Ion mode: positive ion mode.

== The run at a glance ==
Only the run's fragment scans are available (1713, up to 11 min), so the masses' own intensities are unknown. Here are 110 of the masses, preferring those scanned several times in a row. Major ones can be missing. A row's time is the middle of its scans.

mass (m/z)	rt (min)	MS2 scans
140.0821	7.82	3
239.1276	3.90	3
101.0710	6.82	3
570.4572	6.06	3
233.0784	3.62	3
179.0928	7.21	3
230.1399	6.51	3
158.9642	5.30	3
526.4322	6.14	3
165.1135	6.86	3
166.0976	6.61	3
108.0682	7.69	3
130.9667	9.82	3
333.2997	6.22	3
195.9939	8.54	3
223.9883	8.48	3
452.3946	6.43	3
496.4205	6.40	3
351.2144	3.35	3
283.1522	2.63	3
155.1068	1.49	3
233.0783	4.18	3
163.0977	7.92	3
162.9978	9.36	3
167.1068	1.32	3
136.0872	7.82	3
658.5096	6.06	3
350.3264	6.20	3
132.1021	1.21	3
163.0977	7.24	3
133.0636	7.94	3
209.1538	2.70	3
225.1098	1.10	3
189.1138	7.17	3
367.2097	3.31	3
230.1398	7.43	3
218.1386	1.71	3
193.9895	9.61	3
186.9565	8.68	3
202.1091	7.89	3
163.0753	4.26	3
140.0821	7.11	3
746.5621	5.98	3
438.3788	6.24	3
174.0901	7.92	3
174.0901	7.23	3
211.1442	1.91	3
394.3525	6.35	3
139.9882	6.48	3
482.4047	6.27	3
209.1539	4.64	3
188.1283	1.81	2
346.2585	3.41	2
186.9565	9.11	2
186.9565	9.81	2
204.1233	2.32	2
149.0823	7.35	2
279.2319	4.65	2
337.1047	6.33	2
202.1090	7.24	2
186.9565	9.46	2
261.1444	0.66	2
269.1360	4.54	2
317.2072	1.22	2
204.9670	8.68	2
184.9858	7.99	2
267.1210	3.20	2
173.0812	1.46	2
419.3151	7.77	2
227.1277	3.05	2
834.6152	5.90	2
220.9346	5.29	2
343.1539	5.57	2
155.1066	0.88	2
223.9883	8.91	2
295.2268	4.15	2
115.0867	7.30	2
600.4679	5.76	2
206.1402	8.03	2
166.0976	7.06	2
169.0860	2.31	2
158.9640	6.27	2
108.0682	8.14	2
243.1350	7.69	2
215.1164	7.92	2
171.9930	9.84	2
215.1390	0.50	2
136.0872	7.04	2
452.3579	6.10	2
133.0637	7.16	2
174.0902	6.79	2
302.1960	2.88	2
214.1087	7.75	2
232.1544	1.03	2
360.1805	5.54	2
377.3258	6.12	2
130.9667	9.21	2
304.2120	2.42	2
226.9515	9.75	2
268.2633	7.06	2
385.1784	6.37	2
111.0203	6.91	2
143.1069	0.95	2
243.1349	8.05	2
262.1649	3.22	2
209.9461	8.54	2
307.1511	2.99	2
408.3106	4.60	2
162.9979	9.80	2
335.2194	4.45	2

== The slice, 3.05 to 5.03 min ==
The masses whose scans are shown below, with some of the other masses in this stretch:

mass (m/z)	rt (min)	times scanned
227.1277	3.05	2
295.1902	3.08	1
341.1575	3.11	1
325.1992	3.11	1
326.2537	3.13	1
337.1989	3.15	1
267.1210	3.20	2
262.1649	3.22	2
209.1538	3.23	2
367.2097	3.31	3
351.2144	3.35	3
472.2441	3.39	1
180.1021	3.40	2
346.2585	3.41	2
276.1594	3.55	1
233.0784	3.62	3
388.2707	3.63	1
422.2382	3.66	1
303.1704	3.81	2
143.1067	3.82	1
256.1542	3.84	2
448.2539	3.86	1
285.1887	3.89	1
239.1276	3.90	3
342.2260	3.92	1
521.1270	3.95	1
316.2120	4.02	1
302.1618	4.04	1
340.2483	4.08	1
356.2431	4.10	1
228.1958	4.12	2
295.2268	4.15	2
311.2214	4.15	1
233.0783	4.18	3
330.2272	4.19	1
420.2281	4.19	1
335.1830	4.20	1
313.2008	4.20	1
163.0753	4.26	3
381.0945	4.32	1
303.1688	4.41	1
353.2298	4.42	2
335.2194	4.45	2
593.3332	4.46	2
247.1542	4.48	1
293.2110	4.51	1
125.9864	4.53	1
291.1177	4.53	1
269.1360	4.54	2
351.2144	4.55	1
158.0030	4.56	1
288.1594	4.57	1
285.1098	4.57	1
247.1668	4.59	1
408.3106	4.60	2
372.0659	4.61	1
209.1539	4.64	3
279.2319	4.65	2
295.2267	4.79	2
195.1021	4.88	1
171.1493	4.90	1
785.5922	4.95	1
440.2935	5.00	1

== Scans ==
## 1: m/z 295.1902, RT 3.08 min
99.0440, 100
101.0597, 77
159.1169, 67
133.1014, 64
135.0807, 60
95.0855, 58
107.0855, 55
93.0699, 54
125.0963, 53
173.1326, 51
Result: Ion C17H27O4+, likely [M+H]+ of C17H26O4; structure open.
Fragment ions: m/z 93.0699 C7H9+; m/z 95.0855 C7H11+; m/z 99.0440 C5H7O2+; m/z 101.0597 C5H9O2+; m/z 107.0855 C8H11+; m/z 125.0963 C8H13O+; m/z 133.1014 C10H13+; m/z 135.0807 C9H11O+; m/z 159.1169 C12H15+; m/z 173.1326 C13H17+

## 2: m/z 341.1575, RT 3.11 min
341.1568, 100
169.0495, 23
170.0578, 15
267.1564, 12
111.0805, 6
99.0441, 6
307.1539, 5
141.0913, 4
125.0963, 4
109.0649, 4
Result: Tentative composition C15H26NaO7+. Another ion of the same compound would help confirm this.
Fragment ions: m/z 99.0441 C5H7O2+; m/z 109.0649 C7H9O+; m/z 111.0805 C7H11O+; m/z 125.0963 C8H13O+; m/z 141.0913 C8H13O2+; m/z 169.0495 C8H9O4+; m/z 170.0578 C8H10O4+•; m/z 267.1564 C13H24NaO4+; m/z 341.1568 precursor

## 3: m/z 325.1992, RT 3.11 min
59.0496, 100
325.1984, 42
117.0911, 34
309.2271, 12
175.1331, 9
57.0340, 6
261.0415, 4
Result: Tentative composition C16H30NaO5+. Another ion of the same compound would help confirm this.
Fragment ions: m/z 57.0340 C3H5O+; m/z 59.0496 C3H7O+; m/z 117.0911 C6H13O2+; m/z 175.1331 C9H19O3+; m/z 325.1984 precursor

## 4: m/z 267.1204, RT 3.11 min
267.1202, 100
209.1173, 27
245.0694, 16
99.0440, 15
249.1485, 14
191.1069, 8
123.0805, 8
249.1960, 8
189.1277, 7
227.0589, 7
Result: Ion C12H20NaO5+, likely [M+Na]+ of C12H20O5; structure open.
Fragment ions: m/z 99.0440 C5H7O2+; m/z 123.0805 C8H11O+; m/z 191.1069 C12H15O2+; m/z 209.1173 C12H17O3+; m/z 267.1202 precursor

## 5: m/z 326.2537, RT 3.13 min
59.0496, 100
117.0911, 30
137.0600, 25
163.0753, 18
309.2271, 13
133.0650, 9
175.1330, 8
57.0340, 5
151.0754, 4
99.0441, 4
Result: [M+NH4]+ of C15H32O6; probably PPG (5), CC(O)COC(C)COC(C)COC(C)COC(C)CO or a near isomer. Class: Organooxygen compounds.
Fragment ions: m/z 57.0340 C3H5O+; m/z 59.0496 C3H7O+; m/z 99.0441 C5H7O2+; m/z 117.0911 C6H13O2+; m/z 133.0650 C9H9O+; m/z 137.0600 C8H9O2+; m/z 151.0754 C9H11O2+; m/z 175.1330 C9H19O3+; m/z 309.2271 C15H33O6+
Candidates for C15H32O6 [M+NH4]+, with the chance of each: PPG (5), CC(O)COC(C)COC(C)COC(C)COC(C)CO, p=27%; OCCCOCCCOCCCOCCCOCCCO, p=15%; something else, p=58%

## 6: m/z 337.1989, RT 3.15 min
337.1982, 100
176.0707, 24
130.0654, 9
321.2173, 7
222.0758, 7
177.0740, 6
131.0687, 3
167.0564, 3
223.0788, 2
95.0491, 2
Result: Small ions: 167.0564 C6H7N4O2+, 130.0654 C9H8N+, 95.0491 C6H7O+. Commonly read as 130.0654 (indole methylene), though other structures fit.

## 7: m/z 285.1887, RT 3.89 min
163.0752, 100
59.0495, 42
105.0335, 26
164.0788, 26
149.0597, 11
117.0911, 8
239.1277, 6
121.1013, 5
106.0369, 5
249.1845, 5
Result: Ion formula C15H26NO4+; adduct and structure open. The selected precursor is its M+1 isotope peak.

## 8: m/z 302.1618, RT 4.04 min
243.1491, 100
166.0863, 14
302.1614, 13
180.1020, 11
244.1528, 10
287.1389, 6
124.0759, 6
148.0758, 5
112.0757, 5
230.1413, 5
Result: Small ions: 124.0759 C7H10NO+, 112.0757 C6H10NO+.

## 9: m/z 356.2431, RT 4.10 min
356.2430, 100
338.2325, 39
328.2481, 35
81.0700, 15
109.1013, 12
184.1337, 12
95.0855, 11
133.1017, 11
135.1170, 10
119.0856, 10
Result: Ion formula C19H34NO5+; adduct and structure open.
Fragment ions: m/z 81.0700 C6H9+; m/z 95.0855 C7H11+; m/z 109.1013 C8H13+; m/z 119.0856 C9H11+; m/z 133.1017 C10H13+; m/z 135.1170 C10H15+; m/z 184.1337 C10H18NO2+; m/z 328.2481 C18H34NO4+; m/z 338.2325 C19H32NO4+; m/z 356.2430 precursor

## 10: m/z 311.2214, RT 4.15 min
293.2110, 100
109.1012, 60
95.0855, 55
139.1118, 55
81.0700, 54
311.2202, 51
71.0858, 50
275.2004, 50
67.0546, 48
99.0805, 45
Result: Level 3: related to FA 18:3;O, with +O (+15.9949 Da). Likely C18H30O4, observed as [M+H]+. The formula is firmer than the structure.
Fragment ions: m/z 67.0546 C5H7+; m/z 71.0858 C5H11+; m/z 81.0700 C6H9+; m/z 95.0855 C7H11+; m/z 99.0805 C6H11O+; m/z 109.1012 C8H13+; m/z 139.1118 C9H15O+; m/z 293.2110 C18H29O3+; m/z 311.2202 precursor

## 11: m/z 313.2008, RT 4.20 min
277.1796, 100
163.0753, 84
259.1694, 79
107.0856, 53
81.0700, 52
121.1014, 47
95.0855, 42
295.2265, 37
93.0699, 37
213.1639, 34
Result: Tentative composition C17H29O5+.
Fragment ions: m/z 81.0700 C6H9+; m/z 93.0699 C7H9+; m/z 95.0855 C7H11+; m/z 107.0856 C8H11+; m/z 121.1014 C9H13+; m/z 163.0753 C10H11O2+; m/z 213.1639 C16H21+; m/z 259.1694 C17H23O2+; m/z 277.1796 C17H25O3+

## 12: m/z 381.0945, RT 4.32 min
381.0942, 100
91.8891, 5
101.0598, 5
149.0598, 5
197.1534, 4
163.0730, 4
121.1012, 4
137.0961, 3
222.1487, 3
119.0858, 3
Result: Tentative composition C19H18NaO7+. This scan alone may not settle the call.

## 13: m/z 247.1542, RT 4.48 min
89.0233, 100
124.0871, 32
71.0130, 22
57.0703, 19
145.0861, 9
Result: [M+H]+ of C12H22O5; best candidate, uncertain: dibutyl (s)-malate, CCCCOC(=O)CC(O)C(=O)OCCCC. Class: Hydroxy acids and derivatives.
Fragment ions: m/z 57.0703 C4H9+; m/z 71.0130 C3H3O2+; m/z 89.0233 C3H5O3+; m/z 145.0861 C7H13O3+
Candidates for C12H22O5 [M+H]+, with the chance of each: dibutyl (s)-malate, CCCCOC(=O)CC(O)C(=O)OCCCC, p=67%; something else, p=33%

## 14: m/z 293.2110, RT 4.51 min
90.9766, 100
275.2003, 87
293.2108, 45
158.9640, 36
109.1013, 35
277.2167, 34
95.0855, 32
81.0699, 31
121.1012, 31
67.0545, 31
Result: Ion formula C18H29O3+; adduct and structure open.
Fragment ions: m/z 67.0545 C5H7+; m/z 81.0699 C6H9+; m/z 95.0855 C7H11+; m/z 109.1013 C8H13+; m/z 121.1012 C9H13+; m/z 275.2003 C18H27O2+; m/z 293.2108 precursor

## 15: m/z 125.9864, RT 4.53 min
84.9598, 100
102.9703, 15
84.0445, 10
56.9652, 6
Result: Probably not a sample metabolite as such: calcium adduct ion, CaC3H4NO2+.

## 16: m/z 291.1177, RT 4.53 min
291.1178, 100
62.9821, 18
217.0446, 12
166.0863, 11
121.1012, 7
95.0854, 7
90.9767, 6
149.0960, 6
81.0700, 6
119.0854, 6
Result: Comes out with scan 13, and the two masses fit one molecule, C12H22O5, as [M+H]+ there and [M+2Na-H]+ here. From this scan alone: Small ions: 149.0960 C10H13O+, 121.1012 C9H13+, 119.0854 C9H11+, 95.0854 C7H11+, 81.0700 C6H9+.

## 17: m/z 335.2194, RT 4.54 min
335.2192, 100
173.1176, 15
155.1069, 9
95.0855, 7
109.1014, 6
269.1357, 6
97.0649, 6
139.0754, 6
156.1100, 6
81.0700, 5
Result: Tentative composition C18H32NaO4+. This scan alone may not settle the call.
Fragment ions: m/z 81.0700 C6H9+; m/z 95.0855 C7H11+; m/z 97.0649 C6H9O+; m/z 109.1014 C8H13+; m/z 139.0754 C8H11O2+; m/z 155.1069 C9H15O2+; m/z 173.1176 C9H17O3+; m/z 335.2192 precursor

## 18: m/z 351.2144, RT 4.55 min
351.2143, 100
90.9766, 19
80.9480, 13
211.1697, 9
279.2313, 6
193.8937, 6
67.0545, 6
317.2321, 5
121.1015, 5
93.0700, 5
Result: Tentative composition C18H32NaO5+. This scan alone may not settle the call.

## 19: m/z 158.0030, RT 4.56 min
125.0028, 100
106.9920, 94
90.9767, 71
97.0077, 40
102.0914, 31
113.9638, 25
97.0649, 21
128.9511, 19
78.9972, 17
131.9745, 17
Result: Not annotated.

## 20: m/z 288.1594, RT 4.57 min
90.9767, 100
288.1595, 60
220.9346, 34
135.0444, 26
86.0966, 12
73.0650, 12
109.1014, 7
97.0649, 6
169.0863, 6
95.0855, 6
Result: Ion formula C17H22NO3+; adduct and structure open. Some main peaks are unassigned, so the spectrum may be mixed.

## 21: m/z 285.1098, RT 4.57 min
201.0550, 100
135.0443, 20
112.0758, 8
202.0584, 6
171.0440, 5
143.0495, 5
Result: Small ions: 112.0758 C6H10NO+. Candidate ion formulas, none certain: C15H18NaO4+, score 0.08.

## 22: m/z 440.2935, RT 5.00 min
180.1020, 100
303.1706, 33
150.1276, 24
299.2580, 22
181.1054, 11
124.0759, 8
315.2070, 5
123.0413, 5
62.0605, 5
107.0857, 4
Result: Small ions: 150.1276 C10H16N+, 124.0759 C7H10NO+.

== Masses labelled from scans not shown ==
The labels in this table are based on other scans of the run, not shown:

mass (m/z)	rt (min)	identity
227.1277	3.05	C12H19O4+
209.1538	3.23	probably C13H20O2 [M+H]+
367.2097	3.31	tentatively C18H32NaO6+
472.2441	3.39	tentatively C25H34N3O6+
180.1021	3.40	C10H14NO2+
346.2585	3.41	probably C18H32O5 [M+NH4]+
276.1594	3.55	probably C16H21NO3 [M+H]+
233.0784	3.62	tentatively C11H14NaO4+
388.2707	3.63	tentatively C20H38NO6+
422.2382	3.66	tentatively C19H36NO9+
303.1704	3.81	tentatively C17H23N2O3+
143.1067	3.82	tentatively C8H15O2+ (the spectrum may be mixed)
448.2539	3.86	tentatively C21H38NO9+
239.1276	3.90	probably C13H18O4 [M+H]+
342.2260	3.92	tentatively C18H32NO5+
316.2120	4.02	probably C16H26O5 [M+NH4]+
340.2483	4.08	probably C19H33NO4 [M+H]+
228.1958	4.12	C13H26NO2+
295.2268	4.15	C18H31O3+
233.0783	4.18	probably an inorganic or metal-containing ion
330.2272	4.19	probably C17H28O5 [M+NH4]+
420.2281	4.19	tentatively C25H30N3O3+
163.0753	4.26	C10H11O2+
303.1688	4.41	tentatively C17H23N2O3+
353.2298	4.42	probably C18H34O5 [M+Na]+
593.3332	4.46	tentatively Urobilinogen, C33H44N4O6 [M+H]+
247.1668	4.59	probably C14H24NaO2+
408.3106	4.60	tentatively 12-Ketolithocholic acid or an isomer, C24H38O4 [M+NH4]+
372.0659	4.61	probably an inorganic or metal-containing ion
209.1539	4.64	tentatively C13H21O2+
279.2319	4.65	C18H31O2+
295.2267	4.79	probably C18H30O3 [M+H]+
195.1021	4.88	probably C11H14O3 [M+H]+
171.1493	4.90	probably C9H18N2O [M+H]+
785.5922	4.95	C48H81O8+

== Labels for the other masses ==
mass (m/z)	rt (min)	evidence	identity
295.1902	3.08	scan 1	probably C17H26O4 [M+H]+
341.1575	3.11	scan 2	tentatively C15H26NaO7+
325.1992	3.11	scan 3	tentatively C16H30NaO5+
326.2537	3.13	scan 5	likely PPG (5) or an isomer, C15H32O6 [M+NH4]+, usually a lab contaminant
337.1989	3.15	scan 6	unassigned
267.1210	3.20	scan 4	probably C12H20O5 [M+Na]+
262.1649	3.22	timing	probably [M+NH4]+ of the molecule that gives 267.1210 (C12H20O5)
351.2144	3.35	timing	probably [M+Na]+ of the molecule that gives 346.2585 (C18H32O5)
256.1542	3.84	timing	probably [M+NH4]+ of the molecule that gives 239.1276 (C13H18O4)
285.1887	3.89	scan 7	perhaps an isotope peak of C15H26NO4+
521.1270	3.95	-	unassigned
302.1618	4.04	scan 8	unassigned
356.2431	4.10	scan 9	C19H34NO5+
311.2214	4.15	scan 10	probably C18H30O4 [M+H]+
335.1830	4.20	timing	probably [M+Na]+ of the molecule that gives 330.2272 (C17H28O5)
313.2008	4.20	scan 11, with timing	probably [M+H]+ of the molecule that gives 330.2272 (C17H28O5)
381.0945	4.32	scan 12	tentatively C19H18NaO7+
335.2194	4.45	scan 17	tentatively C18H32NaO4+
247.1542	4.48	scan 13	tentatively dibutyl (s)-malate, C12H22O5 [M+H]+, usually a lab contaminant
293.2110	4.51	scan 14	C18H29O3+
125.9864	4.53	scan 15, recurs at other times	probably a calcium adduct ion (perhaps background, or a peak's tail)
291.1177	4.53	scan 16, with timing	probably [M+2Na-H]+ of the molecule that gives 247.1542 (tentatively dibutyl (s)-malate), usually a lab contaminant
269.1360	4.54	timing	probably [M+Na]+ of the molecule that gives 247.1542 (tentatively dibutyl (s)-malate), usually a lab contaminant
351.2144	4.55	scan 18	tentatively C18H32NaO5+
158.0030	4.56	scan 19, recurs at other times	unassigned (perhaps background, or a peak's tail)
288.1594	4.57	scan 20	probably C17H22NO3+ (the spectrum may be mixed)
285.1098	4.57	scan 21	unassigned
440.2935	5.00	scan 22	unassigned

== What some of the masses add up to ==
- At 3.20 min, 2 masses probably come from one molecule, C12H20O5: 267.1210 [M+Na]+ and 262.1649 [M+NH4]+.
- At 3.41 min, 2 masses probably come from one molecule, C18H32O5: 346.2585 [M+NH4]+ and 351.2144 [M+Na]+.
- At 3.90 min, 2 masses probably come from one molecule, C13H18O4: 239.1276 [M+H]+ and 256.1542 [M+NH4]+.
- At 4.19 min, 3 masses probably come from one molecule, C17H28O5: 330.2272 [M+NH4]+, 313.2008 [M+H]+ and 335.1830 [M+Na]+.
- At 4.48 min, 3 masses probably come from one molecule, tentatively dibutyl (s)-malate (C12H22O5), usually a lab contaminant: 247.1542 [M+H]+, 269.1360 [M+Na]+ and 291.1177 [M+2Na-H]+.